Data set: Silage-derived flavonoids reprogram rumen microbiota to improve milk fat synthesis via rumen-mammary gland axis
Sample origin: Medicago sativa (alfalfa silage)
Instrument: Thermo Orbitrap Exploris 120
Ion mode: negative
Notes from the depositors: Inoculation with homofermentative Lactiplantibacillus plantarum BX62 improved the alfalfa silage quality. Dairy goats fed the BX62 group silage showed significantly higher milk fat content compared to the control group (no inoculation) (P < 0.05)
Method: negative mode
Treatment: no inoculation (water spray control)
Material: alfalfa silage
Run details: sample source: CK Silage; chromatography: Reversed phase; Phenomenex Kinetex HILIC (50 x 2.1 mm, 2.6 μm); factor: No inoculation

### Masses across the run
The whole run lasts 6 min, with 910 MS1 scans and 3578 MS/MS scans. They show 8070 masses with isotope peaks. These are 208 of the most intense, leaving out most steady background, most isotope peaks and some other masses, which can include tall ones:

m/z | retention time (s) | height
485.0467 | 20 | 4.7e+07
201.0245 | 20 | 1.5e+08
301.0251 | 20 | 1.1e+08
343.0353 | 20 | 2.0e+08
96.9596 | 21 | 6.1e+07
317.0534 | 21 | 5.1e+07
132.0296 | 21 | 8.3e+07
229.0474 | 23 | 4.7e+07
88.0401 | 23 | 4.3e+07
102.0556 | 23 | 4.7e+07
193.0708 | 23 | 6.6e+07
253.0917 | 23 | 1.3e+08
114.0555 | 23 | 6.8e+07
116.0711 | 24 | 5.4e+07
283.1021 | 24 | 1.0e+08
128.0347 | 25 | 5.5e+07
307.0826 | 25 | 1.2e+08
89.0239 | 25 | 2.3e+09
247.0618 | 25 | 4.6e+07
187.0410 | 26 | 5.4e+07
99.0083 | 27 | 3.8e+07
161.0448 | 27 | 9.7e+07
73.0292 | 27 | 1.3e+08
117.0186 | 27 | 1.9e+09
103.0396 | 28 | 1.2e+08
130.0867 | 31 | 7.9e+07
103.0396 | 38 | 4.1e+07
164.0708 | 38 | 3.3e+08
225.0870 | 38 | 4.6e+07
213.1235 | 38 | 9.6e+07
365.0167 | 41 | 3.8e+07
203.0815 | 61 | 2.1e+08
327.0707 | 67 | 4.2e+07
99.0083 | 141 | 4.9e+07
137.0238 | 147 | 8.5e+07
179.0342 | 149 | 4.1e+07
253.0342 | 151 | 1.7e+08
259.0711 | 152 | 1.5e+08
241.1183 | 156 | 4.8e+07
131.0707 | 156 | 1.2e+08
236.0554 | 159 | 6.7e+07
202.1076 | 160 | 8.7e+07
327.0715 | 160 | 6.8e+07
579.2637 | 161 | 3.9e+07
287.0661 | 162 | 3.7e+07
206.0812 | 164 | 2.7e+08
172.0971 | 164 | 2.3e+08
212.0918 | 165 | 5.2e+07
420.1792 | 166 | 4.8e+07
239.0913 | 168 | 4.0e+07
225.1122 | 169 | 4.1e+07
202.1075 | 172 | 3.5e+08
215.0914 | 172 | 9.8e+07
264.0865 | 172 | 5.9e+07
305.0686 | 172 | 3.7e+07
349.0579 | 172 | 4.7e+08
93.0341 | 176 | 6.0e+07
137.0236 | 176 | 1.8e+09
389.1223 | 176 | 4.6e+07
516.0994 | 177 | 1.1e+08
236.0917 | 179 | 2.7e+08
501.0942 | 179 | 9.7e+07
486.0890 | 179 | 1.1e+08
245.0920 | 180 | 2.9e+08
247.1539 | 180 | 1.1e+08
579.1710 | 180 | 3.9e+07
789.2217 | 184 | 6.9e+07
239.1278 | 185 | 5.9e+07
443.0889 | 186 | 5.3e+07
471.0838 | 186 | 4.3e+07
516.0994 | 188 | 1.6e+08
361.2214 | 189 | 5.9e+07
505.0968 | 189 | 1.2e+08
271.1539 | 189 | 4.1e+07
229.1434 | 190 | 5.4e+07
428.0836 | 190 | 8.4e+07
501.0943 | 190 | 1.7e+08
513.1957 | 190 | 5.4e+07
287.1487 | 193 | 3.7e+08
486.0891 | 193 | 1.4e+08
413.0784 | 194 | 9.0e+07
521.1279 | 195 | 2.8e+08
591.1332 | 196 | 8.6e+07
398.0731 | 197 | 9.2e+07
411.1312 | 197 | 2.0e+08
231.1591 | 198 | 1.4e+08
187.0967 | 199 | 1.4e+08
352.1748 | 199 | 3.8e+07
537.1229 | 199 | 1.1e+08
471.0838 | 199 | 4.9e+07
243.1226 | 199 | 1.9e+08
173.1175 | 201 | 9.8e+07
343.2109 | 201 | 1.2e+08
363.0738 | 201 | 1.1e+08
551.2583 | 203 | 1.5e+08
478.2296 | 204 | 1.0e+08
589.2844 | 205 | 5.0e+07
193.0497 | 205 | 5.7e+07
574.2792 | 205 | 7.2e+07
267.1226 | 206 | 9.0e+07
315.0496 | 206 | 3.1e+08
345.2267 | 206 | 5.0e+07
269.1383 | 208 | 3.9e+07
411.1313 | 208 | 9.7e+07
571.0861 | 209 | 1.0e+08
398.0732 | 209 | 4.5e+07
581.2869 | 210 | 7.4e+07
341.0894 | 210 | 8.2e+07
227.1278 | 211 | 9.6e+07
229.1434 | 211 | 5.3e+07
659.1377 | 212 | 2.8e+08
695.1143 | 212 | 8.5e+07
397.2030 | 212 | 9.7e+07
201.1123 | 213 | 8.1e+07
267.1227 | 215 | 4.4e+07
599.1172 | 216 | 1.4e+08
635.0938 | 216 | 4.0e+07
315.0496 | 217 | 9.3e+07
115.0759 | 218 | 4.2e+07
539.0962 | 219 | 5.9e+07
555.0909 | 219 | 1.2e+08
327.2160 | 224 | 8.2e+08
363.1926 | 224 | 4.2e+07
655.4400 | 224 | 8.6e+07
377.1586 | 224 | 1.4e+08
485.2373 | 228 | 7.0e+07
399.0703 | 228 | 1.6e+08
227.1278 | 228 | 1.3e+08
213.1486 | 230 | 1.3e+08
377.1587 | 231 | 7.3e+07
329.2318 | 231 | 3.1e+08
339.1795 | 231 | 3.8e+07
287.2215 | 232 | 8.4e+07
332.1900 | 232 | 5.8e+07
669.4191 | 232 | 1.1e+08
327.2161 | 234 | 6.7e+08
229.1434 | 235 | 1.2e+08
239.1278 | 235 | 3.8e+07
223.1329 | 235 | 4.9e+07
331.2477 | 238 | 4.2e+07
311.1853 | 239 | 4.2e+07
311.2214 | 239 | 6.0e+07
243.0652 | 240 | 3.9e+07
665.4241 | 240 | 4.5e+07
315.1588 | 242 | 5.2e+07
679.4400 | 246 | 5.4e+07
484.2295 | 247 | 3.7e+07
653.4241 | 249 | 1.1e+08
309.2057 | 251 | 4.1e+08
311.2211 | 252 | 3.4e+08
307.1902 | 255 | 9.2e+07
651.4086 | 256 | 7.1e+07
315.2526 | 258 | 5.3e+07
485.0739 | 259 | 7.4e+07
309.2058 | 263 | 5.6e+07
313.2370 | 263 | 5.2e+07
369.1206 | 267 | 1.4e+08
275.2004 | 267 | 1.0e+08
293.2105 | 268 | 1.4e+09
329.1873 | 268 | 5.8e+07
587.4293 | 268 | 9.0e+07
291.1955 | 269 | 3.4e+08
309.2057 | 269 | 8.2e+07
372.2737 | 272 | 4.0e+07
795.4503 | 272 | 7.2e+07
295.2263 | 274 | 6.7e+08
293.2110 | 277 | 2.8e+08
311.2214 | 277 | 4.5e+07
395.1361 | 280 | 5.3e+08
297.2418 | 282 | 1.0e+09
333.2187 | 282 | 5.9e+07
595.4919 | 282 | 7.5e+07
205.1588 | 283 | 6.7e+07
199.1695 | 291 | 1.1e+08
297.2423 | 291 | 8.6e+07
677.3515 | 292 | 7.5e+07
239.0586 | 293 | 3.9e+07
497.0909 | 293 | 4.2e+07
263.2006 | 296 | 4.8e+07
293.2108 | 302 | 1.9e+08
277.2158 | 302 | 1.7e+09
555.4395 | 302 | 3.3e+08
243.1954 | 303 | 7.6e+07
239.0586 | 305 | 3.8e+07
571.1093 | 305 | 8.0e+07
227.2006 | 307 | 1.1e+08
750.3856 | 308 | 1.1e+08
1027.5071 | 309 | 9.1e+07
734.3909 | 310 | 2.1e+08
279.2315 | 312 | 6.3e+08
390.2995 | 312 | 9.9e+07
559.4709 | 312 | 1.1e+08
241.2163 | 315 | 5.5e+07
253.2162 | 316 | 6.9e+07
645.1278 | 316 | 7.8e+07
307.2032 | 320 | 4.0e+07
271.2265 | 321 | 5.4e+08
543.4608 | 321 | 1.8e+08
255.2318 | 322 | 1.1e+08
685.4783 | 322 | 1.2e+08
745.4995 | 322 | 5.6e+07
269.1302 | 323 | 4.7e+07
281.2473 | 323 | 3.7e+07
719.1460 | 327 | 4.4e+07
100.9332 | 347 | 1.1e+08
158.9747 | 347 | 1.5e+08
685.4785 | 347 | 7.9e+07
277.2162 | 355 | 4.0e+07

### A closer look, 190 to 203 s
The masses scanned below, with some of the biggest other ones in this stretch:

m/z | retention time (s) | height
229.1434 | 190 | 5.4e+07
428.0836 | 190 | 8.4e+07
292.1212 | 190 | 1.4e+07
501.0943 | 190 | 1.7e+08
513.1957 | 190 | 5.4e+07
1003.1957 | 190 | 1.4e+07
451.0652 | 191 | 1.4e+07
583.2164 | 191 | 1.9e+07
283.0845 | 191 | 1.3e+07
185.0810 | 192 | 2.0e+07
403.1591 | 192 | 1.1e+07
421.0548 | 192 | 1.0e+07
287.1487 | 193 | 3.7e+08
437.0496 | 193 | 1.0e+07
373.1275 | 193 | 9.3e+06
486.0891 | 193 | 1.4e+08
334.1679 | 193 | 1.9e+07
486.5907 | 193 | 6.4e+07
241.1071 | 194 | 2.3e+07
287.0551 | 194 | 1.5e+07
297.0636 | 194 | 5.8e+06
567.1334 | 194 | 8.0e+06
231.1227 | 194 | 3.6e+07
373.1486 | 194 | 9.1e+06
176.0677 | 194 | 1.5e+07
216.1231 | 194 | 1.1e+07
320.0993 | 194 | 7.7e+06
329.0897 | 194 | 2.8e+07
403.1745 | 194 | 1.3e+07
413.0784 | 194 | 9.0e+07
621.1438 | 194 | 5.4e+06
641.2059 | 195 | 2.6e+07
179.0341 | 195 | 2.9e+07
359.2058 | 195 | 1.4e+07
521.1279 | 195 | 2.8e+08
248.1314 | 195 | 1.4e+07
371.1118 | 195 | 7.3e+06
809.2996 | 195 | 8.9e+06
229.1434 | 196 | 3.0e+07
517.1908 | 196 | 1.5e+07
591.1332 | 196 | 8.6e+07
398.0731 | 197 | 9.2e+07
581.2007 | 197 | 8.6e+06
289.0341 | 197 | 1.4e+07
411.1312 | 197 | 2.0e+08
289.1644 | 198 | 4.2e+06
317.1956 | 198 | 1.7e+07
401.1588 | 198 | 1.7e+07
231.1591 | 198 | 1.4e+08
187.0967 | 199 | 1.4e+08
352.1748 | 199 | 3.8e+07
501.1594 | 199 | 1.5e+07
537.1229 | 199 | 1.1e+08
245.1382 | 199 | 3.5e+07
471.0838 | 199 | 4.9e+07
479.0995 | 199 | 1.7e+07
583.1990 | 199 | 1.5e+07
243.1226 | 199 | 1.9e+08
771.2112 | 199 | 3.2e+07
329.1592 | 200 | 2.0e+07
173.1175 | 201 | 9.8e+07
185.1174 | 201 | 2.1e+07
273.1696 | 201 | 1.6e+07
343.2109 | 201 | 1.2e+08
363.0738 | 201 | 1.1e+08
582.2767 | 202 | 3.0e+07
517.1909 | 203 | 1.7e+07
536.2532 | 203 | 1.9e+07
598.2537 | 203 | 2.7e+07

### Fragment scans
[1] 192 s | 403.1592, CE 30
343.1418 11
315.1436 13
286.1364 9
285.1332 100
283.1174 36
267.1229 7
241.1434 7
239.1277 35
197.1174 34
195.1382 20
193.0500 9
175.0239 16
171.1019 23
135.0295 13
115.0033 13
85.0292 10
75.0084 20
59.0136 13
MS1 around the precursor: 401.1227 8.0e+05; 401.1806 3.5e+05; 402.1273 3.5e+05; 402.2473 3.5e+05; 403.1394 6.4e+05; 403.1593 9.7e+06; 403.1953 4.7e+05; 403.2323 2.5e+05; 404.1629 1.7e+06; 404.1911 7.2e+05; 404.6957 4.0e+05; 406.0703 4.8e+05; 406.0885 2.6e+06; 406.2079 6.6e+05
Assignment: The ion is C18H27O10-. Estimated probability 0.99.
Annotated peaks:
- 315.1436 = C15H23O7- loss of C3H4O3
- 285.1332 = C14H21O6-
- 283.1174 = C14H19O6-
- 267.1229 = C14H19O5-
- 241.1434 = C13H21O4-
- 239.1277 = C13H19O4-
- 197.1174 = C11H17O3-
- 195.1382 = C12H19O2-
- 193.0500 = C10H9O4-
- 175.0239 = C6H7O6-
- 171.1019 = C9H15O3-
- 135.0295 = C4H7O5-
- 115.0033 = C4H3O4-
- 85.0292 = C4H5O2-
- 75.0084 = C2H3O3-
- 59.0136 = C2H3O2-

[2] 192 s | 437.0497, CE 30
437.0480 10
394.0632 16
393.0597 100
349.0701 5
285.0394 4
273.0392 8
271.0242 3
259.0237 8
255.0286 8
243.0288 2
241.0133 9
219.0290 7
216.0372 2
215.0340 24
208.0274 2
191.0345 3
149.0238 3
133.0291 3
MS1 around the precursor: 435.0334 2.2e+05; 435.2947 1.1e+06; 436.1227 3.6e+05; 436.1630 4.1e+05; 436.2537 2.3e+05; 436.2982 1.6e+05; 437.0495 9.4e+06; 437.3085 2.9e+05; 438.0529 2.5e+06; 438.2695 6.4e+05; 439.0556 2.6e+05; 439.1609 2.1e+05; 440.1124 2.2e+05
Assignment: Likely formula C22H14O10 ([M-H]-, ion C22H13O10-). Estimated probability 0.99.
Annotated peaks:
- 437.0480 = C22H13O10- precursor
- 393.0597 = C21H13O8- loss of CO2
- 349.0701 = C20H13O6- loss of C2O4
- 285.0394 = C15H9O6-
- 273.0392 = C14H9O6-
- 259.0237 = C13H7O6-
- 219.0290 = C11H7O5-
- 215.0340 = C12H7O4-

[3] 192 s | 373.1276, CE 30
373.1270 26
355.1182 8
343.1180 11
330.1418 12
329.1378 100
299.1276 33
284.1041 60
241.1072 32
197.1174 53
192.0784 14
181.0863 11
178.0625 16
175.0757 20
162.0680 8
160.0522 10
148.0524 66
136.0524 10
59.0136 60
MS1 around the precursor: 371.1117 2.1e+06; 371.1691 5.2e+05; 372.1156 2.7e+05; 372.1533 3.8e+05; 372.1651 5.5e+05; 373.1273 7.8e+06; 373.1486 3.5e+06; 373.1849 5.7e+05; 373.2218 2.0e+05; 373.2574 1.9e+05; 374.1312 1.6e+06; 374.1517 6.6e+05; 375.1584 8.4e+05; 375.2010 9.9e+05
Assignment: Likely formula C20H22O7 ([M-H]-, ion C20H21O7-). Estimated probability 1.00.
Annotated peaks:
- 373.1270 = C20H21O7- precursor
- 355.1182 = C20H19O6- loss of H2O
- 343.1180 = C19H19O6- loss of CH2O
- 329.1378 = C19H21O5- loss of CO2
- 299.1276 = C18H19O4- loss of C2H2O3
- 284.1041 = C17H16O4-•
- 241.1072 = C12H17O5-
- 192.0784 = C11H12O3-•
- 181.0863 = C10H13O3-
- 178.0625 = C10H10O3-•
- 175.0757 = C11H11O2-
- 160.0522 = C10H8O2-•
- 148.0524 = C9H8O2-•
- 59.0136 = C2H3O2-
Structure candidates for C20H22O7 [M-H]-, most likely first:
- 7% lariciresinoic acid, COc1cc(CC2COC(c3ccc(O)c(OC)c3)C2C(=O)O)ccc1O
- 6% isohydroxymatairesinol, COc1cc(CC2C(=O)OC(c3ccc(O)c(OC)c3)C2CO)ccc1O
- 87% something else

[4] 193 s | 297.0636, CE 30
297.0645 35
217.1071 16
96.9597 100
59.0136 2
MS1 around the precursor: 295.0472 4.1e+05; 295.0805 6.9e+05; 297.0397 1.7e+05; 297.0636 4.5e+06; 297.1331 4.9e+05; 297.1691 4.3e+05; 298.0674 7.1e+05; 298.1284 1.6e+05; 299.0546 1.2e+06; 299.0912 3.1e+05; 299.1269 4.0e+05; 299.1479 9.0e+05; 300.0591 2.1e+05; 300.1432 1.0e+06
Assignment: Likely formula C10H18O8S ([M-H]-, ion C10H17O8S-). Estimated probability 1.00.
Annotated peaks:
- 297.0645 = C10H17O8S- precursor
- 217.1071 = C10H17O5- loss of SO3
- 96.9597 = HO4S-

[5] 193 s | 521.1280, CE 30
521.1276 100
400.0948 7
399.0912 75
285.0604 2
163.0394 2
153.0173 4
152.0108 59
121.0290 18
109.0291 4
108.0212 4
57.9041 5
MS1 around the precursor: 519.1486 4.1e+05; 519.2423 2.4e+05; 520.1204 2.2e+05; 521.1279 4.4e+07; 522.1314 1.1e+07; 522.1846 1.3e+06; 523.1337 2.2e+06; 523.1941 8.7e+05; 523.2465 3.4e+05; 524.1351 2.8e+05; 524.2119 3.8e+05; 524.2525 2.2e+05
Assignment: The ion is C24H25O13-. Estimated probability 0.99.
Annotated peaks:
- 521.1276 = C24H25O13- precursor
- 399.0912 = C17H19O11-
- 152.0108 = C7H4O4-•
- 121.0290 = C7H5O2-
- 109.0291 = C6H5O2-

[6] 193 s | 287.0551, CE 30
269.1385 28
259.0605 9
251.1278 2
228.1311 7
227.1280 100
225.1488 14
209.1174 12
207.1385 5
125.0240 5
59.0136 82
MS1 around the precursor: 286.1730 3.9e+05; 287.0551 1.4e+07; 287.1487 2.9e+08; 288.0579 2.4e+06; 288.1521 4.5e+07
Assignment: Ion formula probably C15H11O6-. This ion alone may not settle the call. The spectrum may be mixed.

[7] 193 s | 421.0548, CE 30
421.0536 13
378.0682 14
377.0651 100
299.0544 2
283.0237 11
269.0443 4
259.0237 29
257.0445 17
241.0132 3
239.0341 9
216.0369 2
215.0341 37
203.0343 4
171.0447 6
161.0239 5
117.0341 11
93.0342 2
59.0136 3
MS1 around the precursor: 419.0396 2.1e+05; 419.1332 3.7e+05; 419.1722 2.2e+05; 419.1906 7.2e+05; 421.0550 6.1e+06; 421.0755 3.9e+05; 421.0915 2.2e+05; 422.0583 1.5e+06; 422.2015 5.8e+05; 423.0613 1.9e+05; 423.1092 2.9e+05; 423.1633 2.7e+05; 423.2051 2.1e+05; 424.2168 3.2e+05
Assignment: Likely formula C22H14O9 ([M-H]-, ion C22H13O9-). Estimated probability 1.00. Class: Flavonoids.
Annotated peaks:
- 421.0536 = C22H13O9- precursor
- 377.0651 = C21H13O7- loss of CO2
- 259.0237 = C13H7O6-
- 257.0445 = C14H9O5-
- 215.0341 = C12H7O4-
- 171.0447 = C11H7O2-
- 161.0239 = C9H5O3-
- 117.0341 = C8H5O-

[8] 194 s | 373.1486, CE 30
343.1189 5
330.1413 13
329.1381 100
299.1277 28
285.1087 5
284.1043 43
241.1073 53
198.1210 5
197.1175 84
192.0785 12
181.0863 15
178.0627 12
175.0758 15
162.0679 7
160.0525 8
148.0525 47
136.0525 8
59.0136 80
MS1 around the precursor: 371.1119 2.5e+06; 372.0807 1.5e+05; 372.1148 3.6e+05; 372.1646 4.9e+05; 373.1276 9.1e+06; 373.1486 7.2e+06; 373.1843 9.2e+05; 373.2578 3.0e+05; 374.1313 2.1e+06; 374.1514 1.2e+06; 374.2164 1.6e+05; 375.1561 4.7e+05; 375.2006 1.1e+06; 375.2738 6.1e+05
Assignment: Ion formula probably C17H25O9-. This ion alone may not settle the call. Estimated probability 0.76. The spectrum may be mixed.
Annotated peaks:
- 284.1043 = C17H16O4-•
- 241.1073 = C12H17O5-
- 197.1175 = C11H17O3-
- 192.0785 = C11H12O3-•
- 181.0863 = C10H13O3-
- 178.0627 = C10H10O3-•
- 175.0758 = C11H11O2-
- 148.0525 = C9H8O2-•
- 59.0136 = C2H3O2-

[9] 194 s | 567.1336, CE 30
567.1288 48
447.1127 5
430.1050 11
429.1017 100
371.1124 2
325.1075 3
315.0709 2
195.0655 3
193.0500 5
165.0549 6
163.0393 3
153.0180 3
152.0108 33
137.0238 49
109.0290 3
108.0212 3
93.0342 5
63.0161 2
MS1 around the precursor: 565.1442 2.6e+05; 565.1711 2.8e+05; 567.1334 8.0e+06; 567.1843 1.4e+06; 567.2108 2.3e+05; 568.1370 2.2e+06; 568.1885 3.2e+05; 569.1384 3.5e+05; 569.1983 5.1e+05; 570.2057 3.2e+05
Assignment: The ion is C25H27O15-. Estimated probability 1.00.
Annotated peaks:
- 567.1288 = C25H27O15- precursor
- 447.1127 = C18H23O13-
- 429.1017 = C18H21O12-
- 193.0500 = C10H9O4-
- 165.0549 = C9H9O3-
- 152.0108 = C7H4O4-•
- 137.0238 = C7H5O3-
- 93.0342 = C6H5O-

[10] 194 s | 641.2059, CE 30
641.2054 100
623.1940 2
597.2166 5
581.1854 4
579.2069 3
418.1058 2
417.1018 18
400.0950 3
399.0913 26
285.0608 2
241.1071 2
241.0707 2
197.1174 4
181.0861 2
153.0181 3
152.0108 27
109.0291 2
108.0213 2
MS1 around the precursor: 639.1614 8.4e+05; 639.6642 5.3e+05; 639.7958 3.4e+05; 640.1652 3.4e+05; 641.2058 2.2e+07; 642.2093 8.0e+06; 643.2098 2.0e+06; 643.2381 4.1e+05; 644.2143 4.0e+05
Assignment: The ion is C29H37O16-. Estimated probability 0.99.
Annotated peaks:
- 641.2054 = C29H37O16- precursor
- 623.1940 = C29H35O15- loss of H2O
- 597.2166 = C28H37O14- loss of CO2
- 581.1854 = C27H33O14- loss of C2H4O2
- 579.2069 = C28H35O13- loss of CH2O3
- 417.1018 = C17H21O12-
- 399.0913 = C17H19O11-
- 285.0608 = C12H13O8-
- 241.1071 = C12H17O5-
- 241.0707 = C11H13O6-
- 197.1174 = C11H17O3-
- 181.0861 = C10H13O3-
- 153.0181 = C7H5O4-
- 152.0108 = C7H4O4-•
- 109.0291 = C6H5O2-

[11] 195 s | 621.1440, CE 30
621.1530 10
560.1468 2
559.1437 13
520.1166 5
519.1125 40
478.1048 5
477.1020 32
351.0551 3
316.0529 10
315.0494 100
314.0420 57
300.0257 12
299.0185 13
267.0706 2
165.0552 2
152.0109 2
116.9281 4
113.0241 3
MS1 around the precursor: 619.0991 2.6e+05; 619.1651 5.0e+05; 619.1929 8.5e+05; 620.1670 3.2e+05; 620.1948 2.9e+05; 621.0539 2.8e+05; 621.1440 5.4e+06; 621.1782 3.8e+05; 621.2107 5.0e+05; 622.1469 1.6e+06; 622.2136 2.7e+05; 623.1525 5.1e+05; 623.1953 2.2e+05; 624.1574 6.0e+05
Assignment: [M-H]- of C28H30O16; a weak lead is COc1cc(-c2oc3cc(O)cc(O)c3c(=O)c2OC2OC(COC(=O)CC(C)(O)CC(=O)O)C(O)C(O)C2O)ccc1O or something close to it. Estimated probability 0.52.
Annotated peaks:
- 559.1437 = C27H27O13- loss of CH2O3
- 519.1125 = C24H23O13-
- 477.1020 = C22H21O12-
- 315.0494 = C16H11O7-
- 314.0420 = C16H10O7-•
- 300.0257 = C15H8O7-•

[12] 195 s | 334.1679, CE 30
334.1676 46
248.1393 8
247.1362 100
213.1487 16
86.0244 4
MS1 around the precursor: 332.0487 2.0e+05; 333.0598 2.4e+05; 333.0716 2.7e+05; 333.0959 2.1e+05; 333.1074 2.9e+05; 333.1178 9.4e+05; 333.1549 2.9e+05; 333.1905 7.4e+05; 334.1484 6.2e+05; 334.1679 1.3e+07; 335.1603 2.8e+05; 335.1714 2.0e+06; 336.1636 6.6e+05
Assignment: Likely formula C15H29NO5S ([M-H]-, ion C15H28NO5S-). Estimated probability 0.95. Class: Carboxylic acids and derivatives.
Annotated peaks:
- 334.1676 = C15H28NO5S- precursor
- 247.1362 = C12H23O3S- loss of C3H5NO2
- 213.1487 = C12H21O3-
- 86.0244 = C3H4NO2-

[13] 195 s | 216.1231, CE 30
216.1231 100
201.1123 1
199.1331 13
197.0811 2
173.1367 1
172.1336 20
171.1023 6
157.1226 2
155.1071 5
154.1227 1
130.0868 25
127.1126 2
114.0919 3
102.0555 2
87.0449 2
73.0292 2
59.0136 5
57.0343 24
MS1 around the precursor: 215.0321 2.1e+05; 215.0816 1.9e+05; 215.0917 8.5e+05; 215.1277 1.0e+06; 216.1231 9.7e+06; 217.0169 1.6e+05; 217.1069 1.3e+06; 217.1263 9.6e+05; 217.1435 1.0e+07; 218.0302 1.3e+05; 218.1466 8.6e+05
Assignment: The ion is C10H18NO4-. Estimated probability 1.00. Class: Carboxylic acids and derivatives.
Annotated peaks:
- 216.1231 = C10H18NO4- precursor
- 172.1336 = C9H18NO2- loss of CO2
- 171.1023 = C9H15O3- loss of CH3NO
- 157.1226 = C9H17O2- loss of CHNO2
- 155.1071 = C9H15O2- loss of CH3NO2
- 154.1227 = C9H16NO- loss of CH2O3
- 130.0868 = C6H12NO2- loss of C4H6O2
- 127.1126 = C8H15O- loss of C2H3NO3
- 114.0919 = C6H12NO-
- 102.0555 = C4H8NO2-
- 87.0449 = C4H7O2-
- 73.0292 = C3H5O2-
- 59.0136 = C2H3O2-
- 57.0343 = C3H5O-

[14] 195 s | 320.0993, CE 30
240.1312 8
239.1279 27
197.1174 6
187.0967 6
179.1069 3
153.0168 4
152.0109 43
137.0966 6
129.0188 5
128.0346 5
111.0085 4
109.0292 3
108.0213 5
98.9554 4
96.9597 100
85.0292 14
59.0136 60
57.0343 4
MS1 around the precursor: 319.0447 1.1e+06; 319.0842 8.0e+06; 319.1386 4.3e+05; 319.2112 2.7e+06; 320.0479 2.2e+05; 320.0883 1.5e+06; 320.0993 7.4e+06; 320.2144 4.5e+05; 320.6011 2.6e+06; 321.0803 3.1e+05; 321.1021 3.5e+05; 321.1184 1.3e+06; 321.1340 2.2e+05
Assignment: Reads as multiply charged ion. This ion alone may not settle the call. Estimated probability 0.90.

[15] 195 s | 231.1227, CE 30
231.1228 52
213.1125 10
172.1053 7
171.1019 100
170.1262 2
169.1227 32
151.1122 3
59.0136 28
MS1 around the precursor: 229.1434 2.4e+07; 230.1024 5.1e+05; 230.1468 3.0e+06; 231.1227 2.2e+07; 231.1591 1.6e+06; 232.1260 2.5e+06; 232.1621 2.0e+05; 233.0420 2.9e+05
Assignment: The ion is C11H19O5-. Estimated probability 1.00. Class: Hydroxy acids and derivatives.
Annotated peaks:
- 231.1228 = C11H19O5- precursor
- 213.1125 = C11H17O4- loss of H2O
- 171.1019 = C9H15O3- loss of C2H4O2
- 169.1227 = C10H17O2- loss of CH2O3
- 59.0136 = C2H3O2-

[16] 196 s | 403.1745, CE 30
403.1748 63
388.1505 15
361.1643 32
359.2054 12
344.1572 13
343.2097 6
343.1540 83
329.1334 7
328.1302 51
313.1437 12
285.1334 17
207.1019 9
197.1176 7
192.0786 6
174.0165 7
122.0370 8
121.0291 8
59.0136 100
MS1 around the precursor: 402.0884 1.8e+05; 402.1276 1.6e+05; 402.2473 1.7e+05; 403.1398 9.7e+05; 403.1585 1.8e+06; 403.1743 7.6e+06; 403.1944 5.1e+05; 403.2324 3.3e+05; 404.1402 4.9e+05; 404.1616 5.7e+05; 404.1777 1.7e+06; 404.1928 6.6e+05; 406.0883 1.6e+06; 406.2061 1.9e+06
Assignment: The ion is C22H27O7-. Estimated probability 1.00.
Annotated peaks:
- 403.1748 = C22H27O7- precursor
- 388.1505 = C21H24O7-•
- 361.1643 = C20H25O6- loss of C2H2O
- 343.1540 = C20H23O5- loss of C2H4O2
- 328.1302 = C19H20O5-•
- 313.1437 = C19H21O4- loss of C3H6O3
- 285.1334 = C14H21O6-
- 207.1019 = C12H15O3-
- 197.1176 = C11H17O3-
- 121.0291 = C7H5O2-
- 59.0136 = C2H3O2-

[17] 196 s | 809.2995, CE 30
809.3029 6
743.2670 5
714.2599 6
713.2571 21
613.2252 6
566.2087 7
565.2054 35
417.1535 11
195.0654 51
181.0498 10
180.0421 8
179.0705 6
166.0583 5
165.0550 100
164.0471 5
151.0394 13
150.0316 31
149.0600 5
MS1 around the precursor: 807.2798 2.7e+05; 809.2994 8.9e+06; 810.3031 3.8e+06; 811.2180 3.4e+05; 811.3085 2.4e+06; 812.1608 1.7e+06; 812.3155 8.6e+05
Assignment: [M-H]- of C42H50O16; a weak lead is COc1cc(C(O)C(CO)Oc2c(OC)cc(C3OCC4C(c5cc(OC)c(OC(CO)C(O)c6ccc(O)c(OC)c6)c(OC)c5)OCC34)cc2OC)ccc1O or something close to it. Estimated probability 0.52.
Annotated peaks:
- 809.3029 = C42H49O16- precursor
- 743.2670 = C41H43O13-
- 713.2571 = C40H41O12-
- 613.2252 = C32H37O12-
- 565.2054 = C31H33O10-
- 417.1535 = C22H25O8-
- 195.0654 = C10H11O4-
- 181.0498 = C9H9O4-
- 179.0705 = C10H11O3-
- 165.0550 = C9H9O3-
- 151.0394 = C8H7O3-
- 150.0316 = C8H6O3-•
- 149.0600 = C9H9O2-
Structure candidates for C42H50O16 [M-H]-, most likely first:
- 17% COc1cc(C(O)C(CO)Oc2c(OC)cc(C3OCC4C(c5cc(OC)c(OC(CO)C(O)c6ccc(O)c(OC)c6)c(OC)c5)OCC34)cc2OC)ccc1O
- 8% COc1cc(C(O)C(CO)Oc2ccc(C(O)C(CO)Oc3c(OC)cc(C4OCC5C(c6cc(OC)c(O)c(OC)c6)OCC45)cc3OC)cc2OC)ccc1O
- 3% COc1cc(C(O)C(CO)Oc2c(OC)cc(C3OCC4C(c5cc(OC)c(OC(CO)C(O)c6cccc(O)c6OC)c(OC)c5)OCC34)cc2OC)ccc1O
- 72% something else

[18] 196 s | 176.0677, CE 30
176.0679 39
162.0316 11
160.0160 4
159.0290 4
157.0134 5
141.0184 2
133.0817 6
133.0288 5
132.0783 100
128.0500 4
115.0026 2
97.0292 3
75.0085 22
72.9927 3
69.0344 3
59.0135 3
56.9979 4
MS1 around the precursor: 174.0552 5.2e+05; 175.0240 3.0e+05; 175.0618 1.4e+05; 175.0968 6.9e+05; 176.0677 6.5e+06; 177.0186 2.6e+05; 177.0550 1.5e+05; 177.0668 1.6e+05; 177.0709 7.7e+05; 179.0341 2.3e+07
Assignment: Precursor loses CO2 to 132.0783. Low-mass fragments fit 75.0085 C2H3O3-. No formula scored well. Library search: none.

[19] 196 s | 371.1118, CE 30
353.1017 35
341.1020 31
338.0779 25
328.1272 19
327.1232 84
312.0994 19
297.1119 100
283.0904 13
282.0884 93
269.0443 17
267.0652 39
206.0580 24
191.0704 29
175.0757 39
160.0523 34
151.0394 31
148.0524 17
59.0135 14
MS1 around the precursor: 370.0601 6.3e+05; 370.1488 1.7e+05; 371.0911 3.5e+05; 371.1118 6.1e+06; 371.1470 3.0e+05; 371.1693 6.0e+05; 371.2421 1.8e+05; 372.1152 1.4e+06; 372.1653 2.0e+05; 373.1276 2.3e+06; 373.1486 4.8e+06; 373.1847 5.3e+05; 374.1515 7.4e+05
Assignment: The ion is C20H19O7-. Estimated probability 1.00.
Annotated peaks:
- 353.1017 = C20H17O6- loss of H2O
- 341.1020 = C19H17O6- loss of CH2O
- 338.0779 = C19H14O6-•
- 327.1232 = C19H19O5- loss of CO2
- 312.0994 = C18H16O5-•
- 297.1119 = C18H17O4- loss of C2H2O3
- 282.0884 = C17H14O4-•
- 269.0443 = C15H9O5-
- 267.0652 = C16H11O4-
- 206.0580 = C11H10O4-•
- 191.0704 = C11H11O3-
- 175.0757 = C11H11O2-
- 160.0523 = C10H8O2-•
- 151.0394 = C8H7O3-
- 148.0524 = C9H8O2-•
- 59.0135 = C2H3O2-

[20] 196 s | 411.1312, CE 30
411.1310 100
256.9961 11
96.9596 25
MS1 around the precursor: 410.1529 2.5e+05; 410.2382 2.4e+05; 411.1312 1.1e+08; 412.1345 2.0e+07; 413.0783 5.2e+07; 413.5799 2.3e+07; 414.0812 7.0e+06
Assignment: Likely formula C16H28O10S ([M-H]-, ion C16H27O10S-). Estimated probability 0.79.
Annotated peaks:
- 411.1310 = C16H27O10S- precursor
- 256.9961 = C6H9O9S-
- 96.9596 = HO4S-

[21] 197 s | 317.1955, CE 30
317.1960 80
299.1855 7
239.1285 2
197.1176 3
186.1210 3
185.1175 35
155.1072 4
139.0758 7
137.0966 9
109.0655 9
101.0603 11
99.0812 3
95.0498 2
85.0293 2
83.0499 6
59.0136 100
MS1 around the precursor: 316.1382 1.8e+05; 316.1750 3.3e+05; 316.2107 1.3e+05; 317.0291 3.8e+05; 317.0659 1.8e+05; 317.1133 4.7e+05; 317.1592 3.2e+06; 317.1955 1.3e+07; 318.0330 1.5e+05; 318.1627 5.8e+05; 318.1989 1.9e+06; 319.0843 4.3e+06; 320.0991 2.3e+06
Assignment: Likely formula C16H30O6 ([M-H]-, ion C16H29O6-). Estimated probability 0.88.
Annotated peaks:
- 317.1960 = C16H29O6- precursor
- 299.1855 = C16H27O5- loss of H2O
- 185.1175 = C10H17O3-
- 139.0758 = C8H11O2-
- 137.0966 = C9H13O-
- 109.0655 = C7H9O-
- 101.0603 = C5H9O2-
- 83.0499 = C5H7O-
- 59.0136 = C2H3O2-

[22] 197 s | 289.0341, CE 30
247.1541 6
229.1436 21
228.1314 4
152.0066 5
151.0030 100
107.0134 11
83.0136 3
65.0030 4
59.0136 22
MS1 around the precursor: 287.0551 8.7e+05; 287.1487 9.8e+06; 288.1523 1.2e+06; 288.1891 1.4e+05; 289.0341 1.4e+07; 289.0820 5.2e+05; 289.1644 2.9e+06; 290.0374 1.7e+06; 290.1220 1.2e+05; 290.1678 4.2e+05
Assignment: Likely formula C14H10O7 ([M-H]-, ion C14H9O7-). Estimated probability 1.00.
Annotated peaks:
- 65.0030 = C4HO-
- 59.0136 = C2H3O2-
Structure candidates for C14H10O7 [M-H]-, most likely first:
- 13% 2,4-dihydroxy-6-(4-hydroxybenzoyl)oxybenzoic acid, O=C(Oc1cc(O)cc(O)c1C(=O)O)c1ccc(O)cc1
- 87% something else

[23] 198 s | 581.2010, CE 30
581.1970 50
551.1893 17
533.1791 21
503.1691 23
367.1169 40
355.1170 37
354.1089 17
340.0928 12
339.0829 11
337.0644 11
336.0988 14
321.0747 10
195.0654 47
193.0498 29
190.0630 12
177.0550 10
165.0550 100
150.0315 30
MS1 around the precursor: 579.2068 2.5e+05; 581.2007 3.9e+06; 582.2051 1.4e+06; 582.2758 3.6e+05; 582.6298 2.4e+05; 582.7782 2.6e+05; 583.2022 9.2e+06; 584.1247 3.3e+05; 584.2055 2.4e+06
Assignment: Likely formula C31H34O11 ([M-H]-, ion C31H33O11-). Estimated probability 0.95. Class: 2-arylbenzofuran flavonoids.
Annotated peaks:
- 581.1970 = C31H33O11- precursor
- 551.1893 = C30H31O10- loss of CH2O
- 533.1791 = C30H29O9- loss of CH4O2
- 503.1691 = C29H27O8- loss of C2H6O3
- 367.1169 = C21H19O6-
- 355.1170 = C20H19O6-
- 354.1089 = C20H18O6-•
- 336.0988 = C20H16O5-•
- 321.0747 = C19H13O5-
- 195.0654 = C10H11O4-
- 193.0498 = C10H9O4-
- 190.0630 = C11H10O3-•
- 177.0550 = C10H9O3-
- 165.0550 = C9H9O3-
- 150.0315 = C8H6O3-•
Structure candidates for C31H34O11 [M-H]-, most likely first:
- 44% buddlenol A, COc1cc(C(O)C(CO)Oc2c(OC)cc(C3Oc4c(OC)cc(C=CC=O)cc4C3CO)cc2OC)ccc1O
- 56% something else

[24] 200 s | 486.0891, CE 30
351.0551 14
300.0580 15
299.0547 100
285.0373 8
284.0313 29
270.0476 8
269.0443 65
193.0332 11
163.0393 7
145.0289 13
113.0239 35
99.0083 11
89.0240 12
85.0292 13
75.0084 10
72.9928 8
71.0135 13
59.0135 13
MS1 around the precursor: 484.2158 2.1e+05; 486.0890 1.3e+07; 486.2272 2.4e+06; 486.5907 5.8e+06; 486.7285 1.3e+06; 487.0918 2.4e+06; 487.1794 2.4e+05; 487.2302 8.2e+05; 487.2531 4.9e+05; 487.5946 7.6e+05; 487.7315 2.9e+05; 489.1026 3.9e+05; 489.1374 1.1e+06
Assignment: Reads as multiply charged ion. This ion alone may not settle the call. Estimated probability 0.90.

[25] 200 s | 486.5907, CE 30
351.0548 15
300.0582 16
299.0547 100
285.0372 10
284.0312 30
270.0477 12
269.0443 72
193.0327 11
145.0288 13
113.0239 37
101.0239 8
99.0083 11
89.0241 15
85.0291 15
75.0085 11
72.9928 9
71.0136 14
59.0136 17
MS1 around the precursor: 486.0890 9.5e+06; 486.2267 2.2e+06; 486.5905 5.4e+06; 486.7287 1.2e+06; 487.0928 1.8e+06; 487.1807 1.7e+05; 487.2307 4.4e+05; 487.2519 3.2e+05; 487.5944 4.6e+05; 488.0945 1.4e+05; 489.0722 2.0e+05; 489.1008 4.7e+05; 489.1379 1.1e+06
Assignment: Low-mass fragments fit 113.0239 C5H5O3-, 101.0239 C4H5O3-, 99.0083 C4H3O3-, 89.0241 C3H5O3-, 85.0291 C4H5O2-, 75.0085 C2H3O3-, 72.9928 C2HO3-, 71.0136 C3H3O2-, 59.0136 C2H3O2-. No formula scored well. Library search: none. The spectrum may be mixed.

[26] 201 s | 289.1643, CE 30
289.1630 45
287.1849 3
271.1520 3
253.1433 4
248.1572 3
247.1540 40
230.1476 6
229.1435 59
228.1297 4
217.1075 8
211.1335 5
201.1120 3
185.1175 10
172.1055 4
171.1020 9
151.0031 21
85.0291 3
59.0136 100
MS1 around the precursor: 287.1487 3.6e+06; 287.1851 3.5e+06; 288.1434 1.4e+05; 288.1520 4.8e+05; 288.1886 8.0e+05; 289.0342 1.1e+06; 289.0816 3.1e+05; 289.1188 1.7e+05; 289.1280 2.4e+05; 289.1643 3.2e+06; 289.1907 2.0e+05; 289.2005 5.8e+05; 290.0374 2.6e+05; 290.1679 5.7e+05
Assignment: The ion is C14H25O6-. Estimated probability 1.00.
Annotated peaks:
- 289.1630 = C14H25O6- precursor
- 253.1433 = C14H21O4- loss of 2 H2O
- 247.1540 = C12H23O5- loss of C2H2O
- 229.1435 = C12H21O4- loss of C2H4O2
- 217.1075 = C10H17O5- loss of C4H8O
- 211.1335 = C12H19O3- loss of C2H6O3
- 185.1175 = C10H17O3-
- 171.1020 = C9H15O3-
- 59.0136 = C2H3O2-

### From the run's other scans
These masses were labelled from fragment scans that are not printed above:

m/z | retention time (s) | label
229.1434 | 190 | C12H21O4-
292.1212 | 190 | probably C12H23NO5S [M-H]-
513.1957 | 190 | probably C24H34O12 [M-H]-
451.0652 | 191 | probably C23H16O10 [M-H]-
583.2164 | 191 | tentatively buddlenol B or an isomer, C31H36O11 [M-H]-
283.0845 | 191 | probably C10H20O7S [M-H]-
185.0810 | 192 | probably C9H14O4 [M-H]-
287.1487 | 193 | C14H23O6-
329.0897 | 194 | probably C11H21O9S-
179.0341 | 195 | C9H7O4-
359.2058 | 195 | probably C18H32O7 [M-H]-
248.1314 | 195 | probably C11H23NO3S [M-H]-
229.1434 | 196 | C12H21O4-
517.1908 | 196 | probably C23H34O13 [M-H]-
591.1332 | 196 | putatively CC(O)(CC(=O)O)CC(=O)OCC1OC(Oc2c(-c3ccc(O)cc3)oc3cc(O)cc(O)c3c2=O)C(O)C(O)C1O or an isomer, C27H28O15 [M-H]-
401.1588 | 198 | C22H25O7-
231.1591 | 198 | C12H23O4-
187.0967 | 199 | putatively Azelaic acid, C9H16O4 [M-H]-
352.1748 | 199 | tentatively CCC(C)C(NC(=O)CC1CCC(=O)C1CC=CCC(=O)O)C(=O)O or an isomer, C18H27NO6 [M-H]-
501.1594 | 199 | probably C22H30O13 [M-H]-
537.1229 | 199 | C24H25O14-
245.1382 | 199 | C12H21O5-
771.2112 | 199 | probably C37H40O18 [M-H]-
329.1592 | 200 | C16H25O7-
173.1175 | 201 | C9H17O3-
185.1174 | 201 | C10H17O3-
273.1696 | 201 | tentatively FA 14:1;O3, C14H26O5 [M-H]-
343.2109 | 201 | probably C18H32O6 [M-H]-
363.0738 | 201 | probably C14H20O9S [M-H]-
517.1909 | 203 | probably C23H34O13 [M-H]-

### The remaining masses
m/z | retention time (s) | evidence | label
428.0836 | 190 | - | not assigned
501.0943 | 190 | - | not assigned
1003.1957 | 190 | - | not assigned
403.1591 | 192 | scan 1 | C18H27O10-
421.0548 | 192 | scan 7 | probably C22H14O9 [M-H]-
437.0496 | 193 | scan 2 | probably C22H14O10 [M-H]-
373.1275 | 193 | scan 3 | probably C20H22O7 [M-H]-
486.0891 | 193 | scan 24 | probably a multiply charged ion
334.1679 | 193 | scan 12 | probably C15H29NO5S [M-H]-
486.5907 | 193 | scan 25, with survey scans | probably an isotope peak of 486.0891
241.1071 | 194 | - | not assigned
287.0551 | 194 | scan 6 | tentatively C15H11O6- (the spectrum may be mixed)
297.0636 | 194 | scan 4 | probably C10H18O8S [M-H]-
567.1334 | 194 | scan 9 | C25H27O15-
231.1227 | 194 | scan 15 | C11H19O5-
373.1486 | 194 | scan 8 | tentatively C17H25O9- (the spectrum may be mixed)
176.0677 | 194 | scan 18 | not assigned
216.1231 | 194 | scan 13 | C10H18NO4-
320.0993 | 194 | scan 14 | probably a multiply charged ion
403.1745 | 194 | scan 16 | C22H27O7-
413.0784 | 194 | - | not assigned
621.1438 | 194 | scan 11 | tentatively COc1cc(-c2oc3cc(O)cc(O)c3c(=O)c2OC2OC(COC(=O)CC(C)(O)CC(=O)O)C(O)C(O)C2O)ccc1O or an isomer, C28H30O16 [M-H]-
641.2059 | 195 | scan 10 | C29H37O16-
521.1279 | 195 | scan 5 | C24H25O13-
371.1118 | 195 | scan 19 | C20H19O7-
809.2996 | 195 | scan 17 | tentatively COc1cc(C(O)C(CO)Oc2c(OC)cc(C3OCC4C(c5cc(OC)c(OC(CO)C(O)c6ccc(O)c(OC)c6)c(OC)c5)OCC34)cc2OC)ccc1O or an isomer, C42H50O16 [M-H]-
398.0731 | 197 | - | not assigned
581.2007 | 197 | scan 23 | probably C31H34O11 [M-H]-
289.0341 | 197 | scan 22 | probably C14H10O7 [M-H]-
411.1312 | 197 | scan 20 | probably C16H28O10S [M-H]-
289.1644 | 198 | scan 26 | C14H25O6-
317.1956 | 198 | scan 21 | probably C16H30O6 [M-H]-
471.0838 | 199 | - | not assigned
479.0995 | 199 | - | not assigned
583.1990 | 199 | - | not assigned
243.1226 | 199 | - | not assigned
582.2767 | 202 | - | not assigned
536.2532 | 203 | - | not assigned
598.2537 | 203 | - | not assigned